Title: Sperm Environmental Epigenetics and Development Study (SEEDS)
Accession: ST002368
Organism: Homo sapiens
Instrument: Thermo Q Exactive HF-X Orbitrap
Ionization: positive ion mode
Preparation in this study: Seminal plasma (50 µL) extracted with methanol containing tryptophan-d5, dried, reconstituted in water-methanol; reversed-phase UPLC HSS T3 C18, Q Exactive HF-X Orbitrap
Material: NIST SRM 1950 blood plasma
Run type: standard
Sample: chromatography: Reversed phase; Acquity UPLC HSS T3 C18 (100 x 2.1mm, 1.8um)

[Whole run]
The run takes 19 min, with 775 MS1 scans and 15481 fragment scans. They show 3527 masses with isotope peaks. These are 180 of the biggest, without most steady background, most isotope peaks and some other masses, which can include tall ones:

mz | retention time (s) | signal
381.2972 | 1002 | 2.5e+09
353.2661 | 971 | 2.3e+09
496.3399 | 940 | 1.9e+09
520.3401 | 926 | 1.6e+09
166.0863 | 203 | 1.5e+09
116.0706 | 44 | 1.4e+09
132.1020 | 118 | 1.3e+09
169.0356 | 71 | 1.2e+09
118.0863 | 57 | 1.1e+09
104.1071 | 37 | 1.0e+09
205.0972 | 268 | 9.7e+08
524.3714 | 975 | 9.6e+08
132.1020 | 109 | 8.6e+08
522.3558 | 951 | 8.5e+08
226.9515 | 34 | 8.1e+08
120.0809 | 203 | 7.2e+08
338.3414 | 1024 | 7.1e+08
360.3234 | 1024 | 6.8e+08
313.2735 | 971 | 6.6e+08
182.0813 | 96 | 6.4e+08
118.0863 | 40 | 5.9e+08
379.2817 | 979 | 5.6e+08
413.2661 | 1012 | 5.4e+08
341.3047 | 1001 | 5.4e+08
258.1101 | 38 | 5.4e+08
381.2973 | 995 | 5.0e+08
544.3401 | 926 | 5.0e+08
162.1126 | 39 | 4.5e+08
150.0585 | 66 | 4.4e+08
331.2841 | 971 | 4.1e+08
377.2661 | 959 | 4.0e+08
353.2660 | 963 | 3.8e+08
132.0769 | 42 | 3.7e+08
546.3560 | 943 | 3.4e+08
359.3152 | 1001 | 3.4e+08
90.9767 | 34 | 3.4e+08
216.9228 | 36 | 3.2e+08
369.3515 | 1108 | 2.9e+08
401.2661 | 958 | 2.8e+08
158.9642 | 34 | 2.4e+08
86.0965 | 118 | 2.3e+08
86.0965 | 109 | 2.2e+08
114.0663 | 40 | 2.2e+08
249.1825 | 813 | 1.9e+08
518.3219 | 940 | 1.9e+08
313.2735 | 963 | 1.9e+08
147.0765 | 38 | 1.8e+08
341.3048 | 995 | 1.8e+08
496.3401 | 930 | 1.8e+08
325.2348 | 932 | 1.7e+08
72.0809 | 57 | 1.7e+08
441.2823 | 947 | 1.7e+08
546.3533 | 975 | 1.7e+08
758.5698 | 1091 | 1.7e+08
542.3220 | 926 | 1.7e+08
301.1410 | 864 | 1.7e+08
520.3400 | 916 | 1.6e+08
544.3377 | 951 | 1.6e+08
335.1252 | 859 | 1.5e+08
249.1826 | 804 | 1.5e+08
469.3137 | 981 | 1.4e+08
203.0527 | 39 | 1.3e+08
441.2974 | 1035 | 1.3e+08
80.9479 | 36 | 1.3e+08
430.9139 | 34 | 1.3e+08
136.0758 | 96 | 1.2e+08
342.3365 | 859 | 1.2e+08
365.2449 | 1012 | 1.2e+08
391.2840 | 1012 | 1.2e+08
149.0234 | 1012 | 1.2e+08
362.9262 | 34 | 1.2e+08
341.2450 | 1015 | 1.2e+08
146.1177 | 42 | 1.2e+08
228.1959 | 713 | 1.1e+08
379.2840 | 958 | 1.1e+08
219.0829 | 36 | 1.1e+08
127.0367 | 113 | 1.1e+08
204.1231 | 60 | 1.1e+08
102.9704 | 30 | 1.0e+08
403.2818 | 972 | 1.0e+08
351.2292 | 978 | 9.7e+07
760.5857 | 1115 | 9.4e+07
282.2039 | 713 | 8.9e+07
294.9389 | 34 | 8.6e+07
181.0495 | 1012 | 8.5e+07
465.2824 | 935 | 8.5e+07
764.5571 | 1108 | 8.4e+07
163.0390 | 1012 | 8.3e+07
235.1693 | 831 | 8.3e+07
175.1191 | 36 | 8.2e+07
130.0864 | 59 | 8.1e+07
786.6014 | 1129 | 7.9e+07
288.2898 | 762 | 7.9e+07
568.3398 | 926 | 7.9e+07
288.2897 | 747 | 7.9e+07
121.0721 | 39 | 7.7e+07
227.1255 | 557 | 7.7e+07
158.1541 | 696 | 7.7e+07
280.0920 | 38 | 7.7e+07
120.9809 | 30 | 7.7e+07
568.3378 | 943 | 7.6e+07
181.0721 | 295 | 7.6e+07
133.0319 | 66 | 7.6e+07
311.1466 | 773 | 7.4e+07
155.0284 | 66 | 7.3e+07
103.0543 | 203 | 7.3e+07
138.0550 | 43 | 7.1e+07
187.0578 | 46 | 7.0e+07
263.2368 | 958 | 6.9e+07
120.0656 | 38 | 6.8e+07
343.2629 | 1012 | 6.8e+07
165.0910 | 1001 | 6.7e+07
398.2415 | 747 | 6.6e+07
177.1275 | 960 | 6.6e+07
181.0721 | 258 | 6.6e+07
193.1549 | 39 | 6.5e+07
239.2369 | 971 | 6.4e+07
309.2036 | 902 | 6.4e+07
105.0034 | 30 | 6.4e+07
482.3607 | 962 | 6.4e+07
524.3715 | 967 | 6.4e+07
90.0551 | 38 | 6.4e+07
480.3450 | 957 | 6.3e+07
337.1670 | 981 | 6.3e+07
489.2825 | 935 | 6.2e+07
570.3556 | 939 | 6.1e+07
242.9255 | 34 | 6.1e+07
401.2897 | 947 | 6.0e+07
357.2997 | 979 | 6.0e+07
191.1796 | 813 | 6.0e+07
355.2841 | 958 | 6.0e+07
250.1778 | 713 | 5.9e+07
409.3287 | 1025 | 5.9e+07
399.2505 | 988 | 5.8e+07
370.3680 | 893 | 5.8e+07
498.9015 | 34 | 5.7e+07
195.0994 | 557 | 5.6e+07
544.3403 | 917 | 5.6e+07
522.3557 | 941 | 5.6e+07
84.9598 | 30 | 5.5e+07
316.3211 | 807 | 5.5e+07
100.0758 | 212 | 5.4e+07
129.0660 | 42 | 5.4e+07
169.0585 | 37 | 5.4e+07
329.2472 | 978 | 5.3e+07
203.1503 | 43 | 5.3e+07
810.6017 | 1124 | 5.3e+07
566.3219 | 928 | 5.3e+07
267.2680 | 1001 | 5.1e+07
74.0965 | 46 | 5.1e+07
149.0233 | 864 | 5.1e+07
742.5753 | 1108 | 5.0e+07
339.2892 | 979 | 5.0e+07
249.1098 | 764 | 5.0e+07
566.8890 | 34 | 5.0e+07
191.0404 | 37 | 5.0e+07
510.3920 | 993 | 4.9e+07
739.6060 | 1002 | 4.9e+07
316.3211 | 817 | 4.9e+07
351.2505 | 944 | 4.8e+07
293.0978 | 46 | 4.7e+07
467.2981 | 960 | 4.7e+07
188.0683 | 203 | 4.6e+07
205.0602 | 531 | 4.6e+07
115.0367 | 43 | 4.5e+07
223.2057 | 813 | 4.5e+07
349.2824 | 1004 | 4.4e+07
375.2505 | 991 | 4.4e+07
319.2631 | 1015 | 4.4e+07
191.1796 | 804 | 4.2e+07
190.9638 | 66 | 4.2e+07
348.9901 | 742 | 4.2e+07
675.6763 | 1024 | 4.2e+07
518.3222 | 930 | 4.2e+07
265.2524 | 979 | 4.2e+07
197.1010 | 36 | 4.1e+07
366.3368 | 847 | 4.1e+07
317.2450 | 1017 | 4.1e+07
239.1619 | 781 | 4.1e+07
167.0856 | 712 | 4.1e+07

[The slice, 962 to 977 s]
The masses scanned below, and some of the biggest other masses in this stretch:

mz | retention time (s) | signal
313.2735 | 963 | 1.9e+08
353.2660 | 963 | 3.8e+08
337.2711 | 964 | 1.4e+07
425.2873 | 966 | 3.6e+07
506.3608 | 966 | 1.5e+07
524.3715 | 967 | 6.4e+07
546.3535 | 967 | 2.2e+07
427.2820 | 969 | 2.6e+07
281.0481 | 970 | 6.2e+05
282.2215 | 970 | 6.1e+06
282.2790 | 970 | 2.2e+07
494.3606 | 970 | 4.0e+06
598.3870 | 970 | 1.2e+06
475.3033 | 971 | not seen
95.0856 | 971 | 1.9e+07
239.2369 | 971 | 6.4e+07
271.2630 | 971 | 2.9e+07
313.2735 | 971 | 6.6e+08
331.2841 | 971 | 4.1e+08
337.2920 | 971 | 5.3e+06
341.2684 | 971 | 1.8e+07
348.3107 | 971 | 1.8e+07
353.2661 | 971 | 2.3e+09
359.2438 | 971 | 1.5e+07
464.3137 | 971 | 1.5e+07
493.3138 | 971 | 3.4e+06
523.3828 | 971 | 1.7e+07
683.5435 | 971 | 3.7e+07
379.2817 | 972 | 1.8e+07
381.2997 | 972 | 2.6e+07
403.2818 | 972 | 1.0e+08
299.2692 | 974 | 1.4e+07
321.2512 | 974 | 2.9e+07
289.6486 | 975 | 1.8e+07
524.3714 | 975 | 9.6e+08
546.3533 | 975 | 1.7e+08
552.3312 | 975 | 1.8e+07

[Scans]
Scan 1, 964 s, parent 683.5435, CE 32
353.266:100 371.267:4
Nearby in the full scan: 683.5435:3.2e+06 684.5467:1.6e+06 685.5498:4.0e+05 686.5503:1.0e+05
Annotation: Ion formula probably C38H76NaO8+. (p = 0.81).
Assigned peaks: 353.266 = C19H38NaO4+

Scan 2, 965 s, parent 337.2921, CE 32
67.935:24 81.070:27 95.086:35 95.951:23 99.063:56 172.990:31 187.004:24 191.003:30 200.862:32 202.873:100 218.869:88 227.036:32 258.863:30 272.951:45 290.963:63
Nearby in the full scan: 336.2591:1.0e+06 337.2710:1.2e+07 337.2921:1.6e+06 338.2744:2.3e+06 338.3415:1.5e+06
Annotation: Fragments with one fitting formula: 95.086 C7H11+, 81.070 C6H9+. The spectrum may be mixed.

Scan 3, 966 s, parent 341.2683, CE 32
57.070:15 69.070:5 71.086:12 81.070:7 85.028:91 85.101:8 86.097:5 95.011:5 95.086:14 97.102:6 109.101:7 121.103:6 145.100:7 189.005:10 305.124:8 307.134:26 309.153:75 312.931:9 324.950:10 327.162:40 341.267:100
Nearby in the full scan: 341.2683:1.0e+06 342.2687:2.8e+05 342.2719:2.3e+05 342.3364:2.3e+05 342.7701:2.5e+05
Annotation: Fragments with one fitting formula: 109.101 C8H13+, 97.102 C7H13+, 95.086 C7H11+, 86.097 C5H12N+, 85.101 C6H13+, 85.028 C4H5O2+, 81.070 C6H9+, 71.086 C5H11+, 69.070 C5H9+, 57.070 C4H9+.

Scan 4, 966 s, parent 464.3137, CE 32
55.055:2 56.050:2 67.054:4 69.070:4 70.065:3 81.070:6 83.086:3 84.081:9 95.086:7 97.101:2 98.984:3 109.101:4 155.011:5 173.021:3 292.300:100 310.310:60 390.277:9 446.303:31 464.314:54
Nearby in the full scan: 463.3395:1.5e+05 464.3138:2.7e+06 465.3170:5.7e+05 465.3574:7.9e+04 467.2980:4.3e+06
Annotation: C23H47NO6P+; most likely C23H46NO6P as [M+H]+. No structure assigned. (p = 0.98). Likely class: Glycerophospholipids.
Ranked candidates for C23H46NO6P [M+H]+: CCCCCC=CCC=CCCCCCCCCNCCOP(=O)(O)OCC(O)CO (in silico): 0.13; something else: 0.87
Assigned peaks: 464.314 = C23H47NO6P+ (precursor); 446.303 = C23H45NO5P+; 390.277 = C20H41NO4P+; 310.310 = C20H40NO+; 292.300 = C20H38N+; 155.011 = C3H8O5P+; 95.086 = C7H11+; 84.081 = C5H10N+; 81.070 = C6H9+

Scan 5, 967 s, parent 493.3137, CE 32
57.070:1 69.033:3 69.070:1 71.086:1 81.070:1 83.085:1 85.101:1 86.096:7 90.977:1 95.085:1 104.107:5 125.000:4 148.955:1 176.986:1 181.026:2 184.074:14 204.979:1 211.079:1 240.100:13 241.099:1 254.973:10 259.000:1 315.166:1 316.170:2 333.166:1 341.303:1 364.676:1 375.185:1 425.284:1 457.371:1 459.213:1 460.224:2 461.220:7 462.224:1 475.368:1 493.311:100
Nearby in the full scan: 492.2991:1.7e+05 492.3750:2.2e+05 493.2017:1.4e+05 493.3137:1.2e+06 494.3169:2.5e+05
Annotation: Fragments with one fitting formula: 104.107 C5H14NO+, 95.085 C7H11+, 86.096 C5H12N+, 85.101 C6H13+, 83.085 C6H11+, 81.070 C6H9+, 71.086 C5H11+, 69.070 C5H9+, 69.033 C4H5O+, 57.070 C4H9+.

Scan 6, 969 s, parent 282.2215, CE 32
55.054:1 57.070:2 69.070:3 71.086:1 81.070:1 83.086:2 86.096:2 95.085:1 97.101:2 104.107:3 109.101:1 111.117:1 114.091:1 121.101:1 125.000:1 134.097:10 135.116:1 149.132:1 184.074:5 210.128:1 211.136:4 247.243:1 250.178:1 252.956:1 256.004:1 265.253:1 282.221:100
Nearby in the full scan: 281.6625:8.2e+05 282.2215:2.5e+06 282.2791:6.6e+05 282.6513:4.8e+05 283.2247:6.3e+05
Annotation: Fragments with one fitting formula: 149.132 C11H17+, 135.116 C10H15+, 134.097 C9H12N+, 121.101 C9H13+, 111.117 C8H15+, 109.101 C8H13+, 104.107 C5H14NO+, 97.101 C7H13+, 95.085 C7H11+, 86.096 C5H12N+, 83.086 C6H11+, 81.070 C6H9+, 71.086 C5H11+, 69.070 C5H9+, 57.070 C4H9+, 55.054 C4H7+. The spectrum may be mixed.

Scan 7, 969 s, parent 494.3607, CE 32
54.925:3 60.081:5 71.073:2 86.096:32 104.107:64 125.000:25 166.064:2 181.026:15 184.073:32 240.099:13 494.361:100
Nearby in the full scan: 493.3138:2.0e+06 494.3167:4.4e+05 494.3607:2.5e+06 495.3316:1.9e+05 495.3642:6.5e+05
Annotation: [M+H]+ of LPC O-17:1, C25H52NO6P. (p = 0.98).
Assigned peaks: 494.361 = C25H53NO6P+ (precursor); 240.099 = C8H19NO5P+; 184.073 = C5H15NO4P+; 181.026 = C5H10O5P+; 125.000 = C2H6O4P+; 104.107 = C5H14NO+; 86.096 = C5H12N+; 60.081 = C3H10N+

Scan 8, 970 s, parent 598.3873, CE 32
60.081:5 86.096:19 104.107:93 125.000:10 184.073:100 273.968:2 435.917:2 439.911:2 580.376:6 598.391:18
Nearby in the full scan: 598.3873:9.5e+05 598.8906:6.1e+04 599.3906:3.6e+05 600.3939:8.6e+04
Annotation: Level 3: LPC 24:5 | C32H56NO7P | [M+H]+. The chain is known only by its carbons and double bonds.
Assigned peaks: 598.391 = C32H57NO7P+ (precursor); 580.376 = C32H55NO6P+; 184.073 = C5H15NO4P+; 125.000 = C2H6O4P+; 104.107 = C5H14NO+; 86.096 = C5H12N+; 60.081 = C3H10N+

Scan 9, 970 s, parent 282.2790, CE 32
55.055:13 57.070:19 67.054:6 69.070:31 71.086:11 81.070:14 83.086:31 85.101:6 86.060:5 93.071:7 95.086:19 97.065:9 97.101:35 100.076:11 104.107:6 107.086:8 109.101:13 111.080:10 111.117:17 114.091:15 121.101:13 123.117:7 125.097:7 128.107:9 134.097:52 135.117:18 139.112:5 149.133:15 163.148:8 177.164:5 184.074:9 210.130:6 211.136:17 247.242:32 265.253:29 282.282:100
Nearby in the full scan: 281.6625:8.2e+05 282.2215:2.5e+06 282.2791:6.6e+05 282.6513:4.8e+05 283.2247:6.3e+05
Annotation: The ion is C18H36NO+. (p = 1.00) Likely class: Fatty Acyls. The spectrum may be mixed.
Assigned peaks: 282.282 = C18H36NO+ (precursor); 265.253 = C18H33O+; 247.242 = C18H31+; 149.133 = C11H17+; 139.112 = C9H15O+; 135.117 = C10H15+; 128.107 = C7H14NO+; 125.097 = C8H13O+; 123.117 = C9H15+; 121.101 = C9H13+; 114.091 = C6H12NO+; 111.117 = C8H15+; 111.080 = C7H11O+; 109.101 = C8H13+; 107.086 = C8H11+; 104.107 = C5H14NO+; 100.076 = C5H10NO+; 97.101 = C7H13+; 97.065 = C6H9O+; 95.086 = C7H11+; 93.071 = C7H9+; 86.060 = C4H8NO+; 85.101 = C6H13+; 83.086 = C6H11+; 81.070 = C6H9+; 71.086 = C5H11+; 69.070 = C5H9+; 67.054 = C5H7+; 57.070 = C4H9+; 55.055 = C4H7+

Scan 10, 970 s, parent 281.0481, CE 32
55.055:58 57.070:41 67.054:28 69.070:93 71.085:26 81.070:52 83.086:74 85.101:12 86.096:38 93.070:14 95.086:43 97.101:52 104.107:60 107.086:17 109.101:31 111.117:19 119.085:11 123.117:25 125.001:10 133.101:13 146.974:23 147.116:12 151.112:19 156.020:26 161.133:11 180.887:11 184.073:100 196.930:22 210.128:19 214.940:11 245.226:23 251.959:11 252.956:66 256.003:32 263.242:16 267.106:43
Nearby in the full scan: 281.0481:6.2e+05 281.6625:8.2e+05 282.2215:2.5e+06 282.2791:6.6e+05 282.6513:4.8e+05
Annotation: Likely inorganic or metal-containing ion. A better scan would help confirm this. (p = 0.78) The spectrum may be mixed.

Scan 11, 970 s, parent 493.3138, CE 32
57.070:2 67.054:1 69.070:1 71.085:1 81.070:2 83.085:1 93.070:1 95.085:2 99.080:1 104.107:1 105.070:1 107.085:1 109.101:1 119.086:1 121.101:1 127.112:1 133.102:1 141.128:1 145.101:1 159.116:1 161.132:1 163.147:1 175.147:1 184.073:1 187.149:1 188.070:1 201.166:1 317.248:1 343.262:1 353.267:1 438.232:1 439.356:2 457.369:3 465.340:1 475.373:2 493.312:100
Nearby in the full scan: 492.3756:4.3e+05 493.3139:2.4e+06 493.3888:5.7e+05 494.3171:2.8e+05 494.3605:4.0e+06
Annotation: Fragments with one fitting formula: 161.132 C12H17+, 145.101 C11H13+, 141.128 C9H17O+, 133.102 C10H13+, 127.112 C8H15O+, 121.101 C9H13+, 119.086 C9H11+, 109.101 C8H13+, 107.085 C8H11+, 105.070 C8H9+, 104.107 C5H14NO+, 95.085 C7H11+, 93.070 C7H9+, 81.070 C6H9+, 71.085 C5H11+, 69.070 C5H9+, 67.054 C5H7+, 57.070 C4H9+.

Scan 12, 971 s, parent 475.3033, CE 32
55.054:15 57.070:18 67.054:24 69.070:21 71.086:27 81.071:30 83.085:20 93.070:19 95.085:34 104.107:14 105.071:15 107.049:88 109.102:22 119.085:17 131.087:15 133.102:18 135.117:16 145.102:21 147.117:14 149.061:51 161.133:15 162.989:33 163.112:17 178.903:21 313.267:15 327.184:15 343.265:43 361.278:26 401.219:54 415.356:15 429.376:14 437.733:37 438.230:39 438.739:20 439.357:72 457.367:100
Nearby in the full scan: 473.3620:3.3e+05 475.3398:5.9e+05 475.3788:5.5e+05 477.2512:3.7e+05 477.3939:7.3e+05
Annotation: The ion is C26H44NaO6+. Another ion of the same compound would help confirm this.

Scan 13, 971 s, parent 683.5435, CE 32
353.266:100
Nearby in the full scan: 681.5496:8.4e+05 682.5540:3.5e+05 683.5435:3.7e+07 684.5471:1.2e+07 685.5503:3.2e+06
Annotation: Ion formula probably C38H76NaO8+. A better scan would help confirm this. (p = 0.80).
Assigned peaks: 353.266 = C19H38NaO4+

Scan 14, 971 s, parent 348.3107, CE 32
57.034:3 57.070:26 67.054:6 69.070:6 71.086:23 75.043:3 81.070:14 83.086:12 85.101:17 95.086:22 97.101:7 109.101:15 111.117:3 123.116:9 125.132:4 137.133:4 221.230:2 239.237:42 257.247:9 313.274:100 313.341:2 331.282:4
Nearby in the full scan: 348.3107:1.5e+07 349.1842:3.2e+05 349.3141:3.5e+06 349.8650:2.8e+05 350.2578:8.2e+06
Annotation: C19H38O4, [M+NH4]+: MG 16:0 or an isomer (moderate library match). The spectrum gives chain length, not branching or attachment site.
Assigned peaks: 313.274 = C19H37O3+; 257.247 = C16H33O2+; 239.237 = C16H31O+; 137.133 = C10H17+; 123.116 = C9H15+; 109.101 = C8H13+; 97.101 = C7H13+; 95.086 = C7H11+; 85.101 = C6H13+; 83.086 = C6H11+; 81.070 = C6H9+; 75.043 = C3H7O2+; 71.086 = C5H11+

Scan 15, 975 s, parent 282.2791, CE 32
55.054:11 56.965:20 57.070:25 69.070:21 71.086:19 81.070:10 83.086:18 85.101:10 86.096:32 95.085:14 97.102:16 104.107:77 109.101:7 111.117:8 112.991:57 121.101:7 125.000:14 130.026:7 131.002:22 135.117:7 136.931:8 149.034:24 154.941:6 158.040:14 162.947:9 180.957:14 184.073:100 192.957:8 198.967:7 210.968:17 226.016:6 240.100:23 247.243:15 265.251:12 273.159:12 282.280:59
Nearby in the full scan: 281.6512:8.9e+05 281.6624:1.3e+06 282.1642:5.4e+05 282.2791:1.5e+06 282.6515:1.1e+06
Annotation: Fragments with one fitting formula: 111.117 C8H15+, 109.101 C8H13+, 104.107 C5H14NO+, 97.102 C7H13+, 95.085 C7H11+, 86.096 C5H12N+, 85.101 C6H13+, 83.086 C6H11+, 81.070 C6H9+, 71.086 C5H11+, 69.070 C5H9+, 57.070 C4H9+, 55.054 C4H7+. The spectrum may be mixed.

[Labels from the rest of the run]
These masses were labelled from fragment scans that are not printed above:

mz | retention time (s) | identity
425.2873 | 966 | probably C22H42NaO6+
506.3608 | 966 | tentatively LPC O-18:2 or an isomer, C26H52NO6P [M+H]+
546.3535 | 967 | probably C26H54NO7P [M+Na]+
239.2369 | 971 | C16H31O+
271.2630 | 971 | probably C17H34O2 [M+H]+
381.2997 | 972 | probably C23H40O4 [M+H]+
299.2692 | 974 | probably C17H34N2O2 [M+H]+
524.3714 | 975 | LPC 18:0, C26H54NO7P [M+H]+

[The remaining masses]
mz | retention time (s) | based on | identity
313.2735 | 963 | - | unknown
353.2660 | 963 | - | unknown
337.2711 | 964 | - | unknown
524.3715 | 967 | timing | probably [M+H]+ of the molecule that gives 546.3535 (C26H54NO7P)
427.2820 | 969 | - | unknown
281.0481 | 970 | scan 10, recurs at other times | probably an inorganic or metal-containing ion (perhaps background, or a peak's tail)
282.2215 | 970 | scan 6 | unknown
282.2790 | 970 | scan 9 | C18H36NO+ (the spectrum may be mixed)
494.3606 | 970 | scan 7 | LPC O-17:1, C25H52NO6P [M+H]+
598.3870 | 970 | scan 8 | LPC 24:5, C32H56NO7P [M+H]+
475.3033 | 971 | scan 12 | probably C26H44NaO6+ (not in the survey scan, so doubtful)
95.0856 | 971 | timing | probably an in-source fragment of the molecule that gives 348.3107 (tentatively MG 16:0 or an isomer)
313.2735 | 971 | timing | probably [M+H-H2O]+ of the molecule that gives 348.3107 (tentatively MG 16:0 or an isomer)
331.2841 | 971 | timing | probably [M+H]+ of the molecule that gives 348.3107 (tentatively MG 16:0 or an isomer)
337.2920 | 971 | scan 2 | unknown
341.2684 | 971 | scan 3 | unknown
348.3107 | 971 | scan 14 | tentatively MG 16:0 or an isomer, C19H38O4 [M+NH4]+
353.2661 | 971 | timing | probably [M+Na]+ of the molecule that gives 348.3107 (tentatively MG 16:0 or an isomer)
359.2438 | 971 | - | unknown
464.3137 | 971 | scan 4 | probably C23H46NO6P [M+H]+
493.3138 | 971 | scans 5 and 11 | unknown
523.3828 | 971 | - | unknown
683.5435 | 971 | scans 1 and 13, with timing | probably [2M+Na]+ of the molecule that gives 348.3107 (tentatively MG 16:0 or an isomer)
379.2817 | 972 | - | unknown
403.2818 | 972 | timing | probably [M+Na]+ of the molecule that gives 381.2997 (C23H40O4)
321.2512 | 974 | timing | probably [M+Na]+ of the molecule that gives 299.2692 (C17H34N2O2)
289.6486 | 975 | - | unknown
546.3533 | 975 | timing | probably [M+Na]+ of the molecule that gives 524.3714 (LPC 18:0)
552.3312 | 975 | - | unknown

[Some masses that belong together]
- At 967 s, 2 masses probably come from one molecule, C26H54NO7P: 546.3535 [M+Na]+ and 524.3715 [M+H]+.
- At 971 s, 6 masses probably come from one molecule, tentatively MG 16:0 or an isomer (C19H38O4): 348.3107 [M+NH4]+, 331.2841 [M+H]+, 353.2661 [M+Na]+, 313.2735 [M+H-H2O]+, 683.5435 [2M+Na]+ and 95.0856 fragment.
- At 972 s, 2 masses probably come from one molecule, C23H40O4: 381.2997 [M+H]+ and 403.2818 [M+Na]+.
- At 974 s, 2 masses probably come from one molecule, C17H34N2O2: 299.2692 [M+H]+ and 321.2512 [M+Na]+.
- At 975 s, 2 masses probably come from one molecule, LPC 18:0 (C26H54NO7P): 524.3714 [M+H]+ and 546.3533 [M+Na]+.